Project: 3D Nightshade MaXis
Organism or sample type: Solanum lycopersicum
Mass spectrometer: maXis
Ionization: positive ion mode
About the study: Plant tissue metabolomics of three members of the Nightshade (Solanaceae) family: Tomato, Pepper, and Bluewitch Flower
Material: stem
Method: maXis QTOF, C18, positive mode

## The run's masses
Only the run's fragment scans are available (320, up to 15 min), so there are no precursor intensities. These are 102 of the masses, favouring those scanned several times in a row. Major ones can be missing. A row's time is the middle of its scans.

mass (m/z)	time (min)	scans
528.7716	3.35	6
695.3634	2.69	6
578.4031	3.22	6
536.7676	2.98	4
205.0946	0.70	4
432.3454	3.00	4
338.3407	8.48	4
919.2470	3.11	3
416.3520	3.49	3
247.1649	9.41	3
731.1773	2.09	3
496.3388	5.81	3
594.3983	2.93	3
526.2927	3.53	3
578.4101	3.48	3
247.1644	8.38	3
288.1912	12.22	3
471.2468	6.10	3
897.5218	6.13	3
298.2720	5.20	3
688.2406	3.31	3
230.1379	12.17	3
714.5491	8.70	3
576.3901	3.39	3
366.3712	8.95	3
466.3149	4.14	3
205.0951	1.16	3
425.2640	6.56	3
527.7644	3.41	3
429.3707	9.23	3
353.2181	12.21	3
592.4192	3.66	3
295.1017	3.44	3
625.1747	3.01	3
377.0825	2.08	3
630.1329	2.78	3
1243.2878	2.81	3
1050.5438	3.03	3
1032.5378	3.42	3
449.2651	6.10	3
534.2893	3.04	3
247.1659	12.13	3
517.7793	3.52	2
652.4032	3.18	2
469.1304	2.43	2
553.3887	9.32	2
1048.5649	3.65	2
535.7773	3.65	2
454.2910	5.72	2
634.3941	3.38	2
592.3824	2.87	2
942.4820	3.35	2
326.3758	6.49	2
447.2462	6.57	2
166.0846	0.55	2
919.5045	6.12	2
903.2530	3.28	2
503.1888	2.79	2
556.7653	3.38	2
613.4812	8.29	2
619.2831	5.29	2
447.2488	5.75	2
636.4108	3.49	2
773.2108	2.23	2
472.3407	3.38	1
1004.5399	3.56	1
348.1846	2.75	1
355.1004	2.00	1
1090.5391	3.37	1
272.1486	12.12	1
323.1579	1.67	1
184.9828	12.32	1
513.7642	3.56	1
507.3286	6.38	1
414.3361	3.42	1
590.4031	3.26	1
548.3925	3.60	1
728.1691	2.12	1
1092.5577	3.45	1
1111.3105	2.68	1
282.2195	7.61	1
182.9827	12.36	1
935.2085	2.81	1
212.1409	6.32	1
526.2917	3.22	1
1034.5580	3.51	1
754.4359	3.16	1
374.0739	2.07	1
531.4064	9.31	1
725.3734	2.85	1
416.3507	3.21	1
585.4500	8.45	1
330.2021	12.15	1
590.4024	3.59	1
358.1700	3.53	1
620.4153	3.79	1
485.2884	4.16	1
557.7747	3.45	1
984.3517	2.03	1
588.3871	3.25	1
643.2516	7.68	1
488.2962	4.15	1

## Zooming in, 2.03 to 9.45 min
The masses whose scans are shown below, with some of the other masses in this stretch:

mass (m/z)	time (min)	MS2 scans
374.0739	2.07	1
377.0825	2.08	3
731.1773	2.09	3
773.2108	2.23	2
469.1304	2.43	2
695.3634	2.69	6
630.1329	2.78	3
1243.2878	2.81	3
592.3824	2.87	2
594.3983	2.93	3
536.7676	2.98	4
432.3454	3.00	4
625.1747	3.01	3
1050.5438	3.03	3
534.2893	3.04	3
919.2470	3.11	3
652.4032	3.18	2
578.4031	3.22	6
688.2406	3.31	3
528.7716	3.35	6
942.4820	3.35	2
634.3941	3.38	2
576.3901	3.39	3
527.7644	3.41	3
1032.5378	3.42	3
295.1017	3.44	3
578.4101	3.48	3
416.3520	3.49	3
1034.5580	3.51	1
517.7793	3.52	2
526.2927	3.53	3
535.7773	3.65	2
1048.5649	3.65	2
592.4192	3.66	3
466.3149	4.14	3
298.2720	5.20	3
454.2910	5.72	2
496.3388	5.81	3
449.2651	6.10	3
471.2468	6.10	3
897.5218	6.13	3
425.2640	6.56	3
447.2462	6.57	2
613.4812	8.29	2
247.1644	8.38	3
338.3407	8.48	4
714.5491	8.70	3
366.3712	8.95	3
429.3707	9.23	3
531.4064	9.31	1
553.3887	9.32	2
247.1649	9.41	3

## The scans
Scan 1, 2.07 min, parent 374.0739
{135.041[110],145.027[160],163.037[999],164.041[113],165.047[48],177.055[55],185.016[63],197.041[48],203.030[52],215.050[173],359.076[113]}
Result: Candidate ion formulas, none certain: C13H17N3O8P+, score 0.32. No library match.

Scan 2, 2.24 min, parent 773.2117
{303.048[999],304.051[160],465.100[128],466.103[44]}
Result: [M+H]+ of C33H40O21; a weak lead is CC1OC(OCC2OC(Oc3cc(O)c4c(=O)c(OC5OC(CO)C(O)C(O)C5O)c(-c5ccc(O)c(O)c5)oc4c3)C(O)C(O)C2O)C(O)C(O)C1O or something close to it. Likely class: Flavonoids.

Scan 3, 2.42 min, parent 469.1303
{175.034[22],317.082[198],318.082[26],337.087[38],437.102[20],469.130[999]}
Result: Precursor loses CH4O to 437.102, C5H8O4 to 337.087. Likely Gaultherin, COC(=O)c1ccccc1OC1OC(COC2OCC(O)C(O)C2O)C(O)C(O)C1O or a close isomer (C19H26O12, [M+Na]+). Likely class: Organooxygen compounds.
Candidates for C19H26O12 [M+Na]+, with the chance of each:
- Gaultherin, COC(=O)c1ccccc1OC1OC(COC2OCC(O)C(O)C2O)C(O)C(O)C1O (40%)
- not listed (60%)

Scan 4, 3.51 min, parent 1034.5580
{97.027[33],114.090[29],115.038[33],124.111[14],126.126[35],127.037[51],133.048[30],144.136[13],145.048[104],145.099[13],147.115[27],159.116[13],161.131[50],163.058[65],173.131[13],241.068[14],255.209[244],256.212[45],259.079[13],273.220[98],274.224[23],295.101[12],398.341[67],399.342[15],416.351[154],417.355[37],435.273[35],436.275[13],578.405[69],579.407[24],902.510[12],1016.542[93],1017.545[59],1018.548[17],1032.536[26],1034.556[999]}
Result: Precursor loses H2O to 1016.542. Small ions: 161.131 C12H17+, 147.115 C11H15+, 126.126 C8H16N+, 124.111 C8H14N+, 115.038 C5H7O3+. No confident formula. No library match.

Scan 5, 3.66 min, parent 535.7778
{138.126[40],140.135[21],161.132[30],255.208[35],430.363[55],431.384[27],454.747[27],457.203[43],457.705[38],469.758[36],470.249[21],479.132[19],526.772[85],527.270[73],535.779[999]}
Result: Small ions: 161.132 C12H17+, 138.126 C9H16N+. No confident formula. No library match.

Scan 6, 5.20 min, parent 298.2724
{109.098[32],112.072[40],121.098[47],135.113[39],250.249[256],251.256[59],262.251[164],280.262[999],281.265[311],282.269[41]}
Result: Precursor loses H2O to 280.262, 2 H2O to 262.251. A weak lead: SPB 18:2;O2, C18H35NO2, [M+H]+.

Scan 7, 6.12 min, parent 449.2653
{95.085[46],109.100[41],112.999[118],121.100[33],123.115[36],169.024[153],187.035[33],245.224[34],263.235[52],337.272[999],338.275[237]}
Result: [M+H]+ of C22H41O7P; a weak lead is CCCCCC=CCC=CCCCCCCCC(=O)OCC(O)COP(=O)(O)OC or something close to it. Likely class: Glycerophospholipids.

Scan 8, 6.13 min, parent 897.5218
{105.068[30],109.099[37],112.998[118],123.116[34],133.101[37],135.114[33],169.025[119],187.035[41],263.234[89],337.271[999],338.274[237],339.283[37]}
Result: Comes out with scan 7, and the two masses fit one molecule, C22H41O7P, as [M+H]+ there and [2M+H]+ here. That would make the ion C44H83O14P2+.

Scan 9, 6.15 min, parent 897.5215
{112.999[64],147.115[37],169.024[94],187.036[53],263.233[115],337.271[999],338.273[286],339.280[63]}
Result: Comes out with scan 7, and together they fit one molecule, C22H41O7P, as [M+H]+ there and [2M+H]+ here. The ion is then C44H83O14P2+.

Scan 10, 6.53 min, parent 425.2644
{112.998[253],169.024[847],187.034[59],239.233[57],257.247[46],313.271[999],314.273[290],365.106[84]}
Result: Fragments: 313.271 C19H37O3+, 169.024 C4H10O5P+, 112.998 CH6O4P+. [M+H]+ of C20H41O7P; a weak lead is CCCCCCCCCCCCCCCC(=O)OCC(O)COP(=O)(O)OC or something close to it. Likely class: Glycerophospholipids.

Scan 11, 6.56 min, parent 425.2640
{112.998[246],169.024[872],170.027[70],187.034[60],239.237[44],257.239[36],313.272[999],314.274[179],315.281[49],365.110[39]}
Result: [M+H]+ of C20H41O7P; a weak lead is CCCCCCCCCCCCCCCC(=O)OCC(O)COP(=O)(O)OC or something close to it. Likely class: Glycerophospholipids.

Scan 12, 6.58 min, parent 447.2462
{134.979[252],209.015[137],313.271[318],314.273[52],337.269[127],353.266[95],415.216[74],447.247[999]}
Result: Comes out with scan 10, and together they fit one molecule, C20H41O7P, as [M+H]+ there and [M+Na]+ here. The ion is then C20H41NaO7P+.

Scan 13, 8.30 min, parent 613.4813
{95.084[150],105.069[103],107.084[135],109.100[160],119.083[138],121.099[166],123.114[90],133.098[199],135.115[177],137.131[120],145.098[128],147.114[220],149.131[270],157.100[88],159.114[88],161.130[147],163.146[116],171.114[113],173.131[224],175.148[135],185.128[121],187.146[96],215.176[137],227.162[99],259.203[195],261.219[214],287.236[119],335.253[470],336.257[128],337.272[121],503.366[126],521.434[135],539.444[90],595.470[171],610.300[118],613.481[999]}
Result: C39H65O5+; most likely C39H64O5 as [M+H]+. No structure assigned. Likely class: Glycerolipids.

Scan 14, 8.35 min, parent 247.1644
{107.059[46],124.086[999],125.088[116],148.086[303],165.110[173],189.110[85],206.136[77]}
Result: Assigned product ions: 148.086 C8H10N3+, 124.086 C6H10N3+, 107.059 C6H7N2+. Best ion formula, uncertain: C12H19N6+.

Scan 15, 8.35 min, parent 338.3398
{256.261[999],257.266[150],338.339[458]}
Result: Likely N-cyclohexylhexadecanamide, CCCCCCCCCCCCCCCC(=O)NC1CCCCC1 or a close isomer (C22H43NO, [M+H]+).

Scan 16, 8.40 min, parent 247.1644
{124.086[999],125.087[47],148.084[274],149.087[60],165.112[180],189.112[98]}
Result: Peaks explained: 189.112 C10H13N4+, 165.112 C8H13N4+, 124.086 C6H10N3+. Best ion formula, uncertain: C12H19N6+.

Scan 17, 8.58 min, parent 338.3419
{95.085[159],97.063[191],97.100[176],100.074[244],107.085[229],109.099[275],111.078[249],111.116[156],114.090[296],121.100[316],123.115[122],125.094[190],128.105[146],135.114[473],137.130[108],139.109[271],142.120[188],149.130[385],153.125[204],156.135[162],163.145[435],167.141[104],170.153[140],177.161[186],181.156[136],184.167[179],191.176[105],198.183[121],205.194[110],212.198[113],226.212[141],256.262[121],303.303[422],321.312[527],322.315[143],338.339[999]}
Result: Precursor loses H2O + NH3 to 303.303. Assigned ions: 321.312 C22H41O+, 303.303 C22H39+, 163.145 C12H19+, 149.130 C11H17+, 121.100 C9H13+, 114.090 C6H12NO+. A weak lead: FA 22:1 amide, C22H43NO, [M+H]+.

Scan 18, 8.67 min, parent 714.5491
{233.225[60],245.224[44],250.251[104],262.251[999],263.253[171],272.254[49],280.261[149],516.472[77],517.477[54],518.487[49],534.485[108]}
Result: Precursor loses C6H12O6 to 534.485. Assigned product ions: 280.261 C18H34NO+, 262.251 C18H32N+. A weak lead: HexCer 34:2;O3, C40H75NO9, [M+H]+.

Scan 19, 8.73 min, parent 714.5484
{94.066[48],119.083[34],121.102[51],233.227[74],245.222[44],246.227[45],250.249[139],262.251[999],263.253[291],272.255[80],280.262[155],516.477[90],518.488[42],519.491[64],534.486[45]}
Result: A weak lead: HexCer 34:2;O3, C40H75NO9, [M+H]+.

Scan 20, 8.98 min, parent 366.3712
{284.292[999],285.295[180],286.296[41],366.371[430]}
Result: [M+H]+ of C24H47NO; a weak lead is N-cyclohexyloctadecanamide, CCCCCCCCCCCCCCCCCC(=O)NC1CCCCC1 or something close to it.

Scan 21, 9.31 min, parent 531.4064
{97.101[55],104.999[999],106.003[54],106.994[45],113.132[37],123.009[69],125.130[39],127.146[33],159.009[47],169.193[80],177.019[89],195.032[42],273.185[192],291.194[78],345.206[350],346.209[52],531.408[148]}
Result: Assigned ions: 345.206 C18H33O4S+, 273.185 C15H29O2S+, 177.019 C6H9O4S+, 104.999 C3H5O2S+. [M+H]+ of C30H58O5S; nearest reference C(CCC)CC(O)CCCCCCOC(=O)CCSCCC(=O)OCCCCCCCCCCCC, or a close isomer. Chain, branch and double-bond positions are not determined. Compound class: Carboxylic acids and derivatives.

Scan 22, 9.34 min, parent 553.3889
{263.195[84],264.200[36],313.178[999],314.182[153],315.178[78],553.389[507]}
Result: Elutes with scan 21, and the two masses fit one molecule, C30H58O5S, as [M+H]+ there and [M+Na]+ here. The ion is then C30H58NaO5S+.
Candidates for C30H58O5S [M+Na]+, with the chance of each:
- Didodecyl 3,3'-sulphinylbispropionate, CCCCCCCCCCCCOC(=O)CC[S+]([O-])CCC(=O)OCCCCCCCCCCCC (37%)
- not listed (63%)

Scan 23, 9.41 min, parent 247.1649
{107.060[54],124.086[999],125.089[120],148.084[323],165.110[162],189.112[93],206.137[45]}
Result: Assigned ions: 189.112 C10H13N4+, 124.086 C6H10N3+, 107.060 C6H7N2+. Best ion formula, uncertain: C12H19N6+.

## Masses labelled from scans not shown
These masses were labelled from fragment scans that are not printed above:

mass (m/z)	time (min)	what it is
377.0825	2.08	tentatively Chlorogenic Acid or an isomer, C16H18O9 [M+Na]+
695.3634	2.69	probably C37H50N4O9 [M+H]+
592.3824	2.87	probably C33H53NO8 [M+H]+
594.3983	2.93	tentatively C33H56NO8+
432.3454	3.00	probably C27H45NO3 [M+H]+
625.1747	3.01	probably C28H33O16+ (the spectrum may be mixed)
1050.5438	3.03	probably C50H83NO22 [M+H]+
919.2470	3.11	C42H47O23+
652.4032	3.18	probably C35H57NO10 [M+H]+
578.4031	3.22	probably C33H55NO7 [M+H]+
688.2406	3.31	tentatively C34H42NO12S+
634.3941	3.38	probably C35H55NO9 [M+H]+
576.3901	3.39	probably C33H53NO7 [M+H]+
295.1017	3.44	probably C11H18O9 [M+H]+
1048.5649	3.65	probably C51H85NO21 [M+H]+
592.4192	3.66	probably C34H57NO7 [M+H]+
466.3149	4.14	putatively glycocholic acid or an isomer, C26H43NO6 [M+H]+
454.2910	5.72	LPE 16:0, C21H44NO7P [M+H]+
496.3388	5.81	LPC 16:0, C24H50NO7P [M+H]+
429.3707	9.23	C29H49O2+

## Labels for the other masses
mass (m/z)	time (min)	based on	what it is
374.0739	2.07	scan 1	unlabelled
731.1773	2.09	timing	probably [2M+Na]+ of the molecule that gives 377.0825 (tentatively Chlorogenic Acid or an isomer)
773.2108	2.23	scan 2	tentatively CC1OC(OCC2OC(Oc3cc(O)c4c(=O)c(OC5OC(CO)C(O)C(O)C5O)c(-c5ccc(O)c(O)c5)oc4c3)C(O)C(O)C2O)C(O)C(O)C1O or an isomer, C33H40O21 [M+H]+
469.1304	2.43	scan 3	likely Gaultherin or an isomer, C19H26O12 [M+Na]+
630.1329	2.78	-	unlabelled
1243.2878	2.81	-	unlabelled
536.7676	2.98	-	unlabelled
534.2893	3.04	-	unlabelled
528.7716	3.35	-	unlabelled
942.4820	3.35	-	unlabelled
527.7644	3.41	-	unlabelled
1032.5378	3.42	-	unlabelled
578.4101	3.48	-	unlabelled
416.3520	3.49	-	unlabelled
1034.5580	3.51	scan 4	unlabelled
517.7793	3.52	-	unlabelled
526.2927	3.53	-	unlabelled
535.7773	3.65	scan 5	unlabelled
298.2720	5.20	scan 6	tentatively SPB 18:2;O2, C18H35NO2 [M+H]+
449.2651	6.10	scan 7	tentatively CCCCCC=CCC=CCCCCCCCC(=O)OCC(O)COP(=O)(O)OC or an isomer, C22H41O7P [M+H]+
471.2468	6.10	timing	probably [M+Na]+ of the molecule that gives 449.2651 (tentatively CCCCCC=CCC=CCCCCCCCC(=O)OCC(O)COP(=O)(O)OC or an isomer)
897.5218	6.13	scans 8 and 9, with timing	probably [2M+H]+ of the molecule that gives 449.2651 (tentatively CCCCCC=CCC=CCCCCCCCC(=O)OCC(O)COP(=O)(O)OC or an isomer)
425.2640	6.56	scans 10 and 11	tentatively CCCCCCCCCCCCCCCC(=O)OCC(O)COP(=O)(O)OC or an isomer, C20H41O7P [M+H]+
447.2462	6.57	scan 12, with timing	probably [M+Na]+ of the molecule that gives 425.2640 (tentatively CCCCCCCCCCCCCCCC(=O)OCC(O)COP(=O)(O)OC or an isomer)
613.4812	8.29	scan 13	probably C39H64O5 [M+H]+
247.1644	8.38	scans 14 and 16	tentatively C12H19N6+
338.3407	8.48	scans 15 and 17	likely N-cyclohexylhexadecanamide or an isomer, C22H43NO [M+H]+, usually a lab contaminant
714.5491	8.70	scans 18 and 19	tentatively HexCer 34:2;O3, C40H75NO9 [M+H]+
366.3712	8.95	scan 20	tentatively N-cyclohexyloctadecanamide or an isomer, C24H47NO [M+H]+, usually a lab contaminant
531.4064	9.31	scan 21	tentatively CCCCCCCCCCCCOC(=O)CCSCCC(=O)OCCCCCCC(O)CCCCC or an isomer, C30H58O5S [M+H]+, usually a lab contaminant
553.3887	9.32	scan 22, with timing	probably [M+Na]+ of the molecule that gives 531.4064 (tentatively CCCCCCCCCCCCOC(=O)CCSCCC(=O)OCCCCCCC(O)CCCCC or an isomer), usually a lab contaminant
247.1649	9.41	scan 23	tentatively C12H19N6+

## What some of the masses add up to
- At 2.08 min, 2 masses probably come from one molecule, tentatively Chlorogenic Acid or an isomer (C16H18O9): 377.0825 [M+Na]+ and 731.1773 [2M+Na]+.
- At 6.10 min, 3 masses probably come from one molecule, tentatively CCCCCC=CCC=CCCCCCCCC(=O)OCC(O)COP(=O)(O)OC or an isomer (C22H41O7P): 449.2651 [M+H]+, 471.2468 [M+Na]+ and 897.5218 [2M+H]+.
- At 6.56 min, 2 masses probably come from one molecule, tentatively CCCCCCCCCCCCCCCC(=O)OCC(O)COP(=O)(O)OC or an isomer (C20H41O7P): 425.2640 [M+H]+ and 447.2462 [M+Na]+.
- At 9.31 min, 2 masses probably come from one molecule, tentatively CCCCCCCCCCCCOC(=O)CCSCCC(=O)OCCCCCCC(O)CCCCC or an isomer (C30H58O5S), usually a lab contaminant: 531.4064 [M+H]+ and 553.3887 [M+Na]+.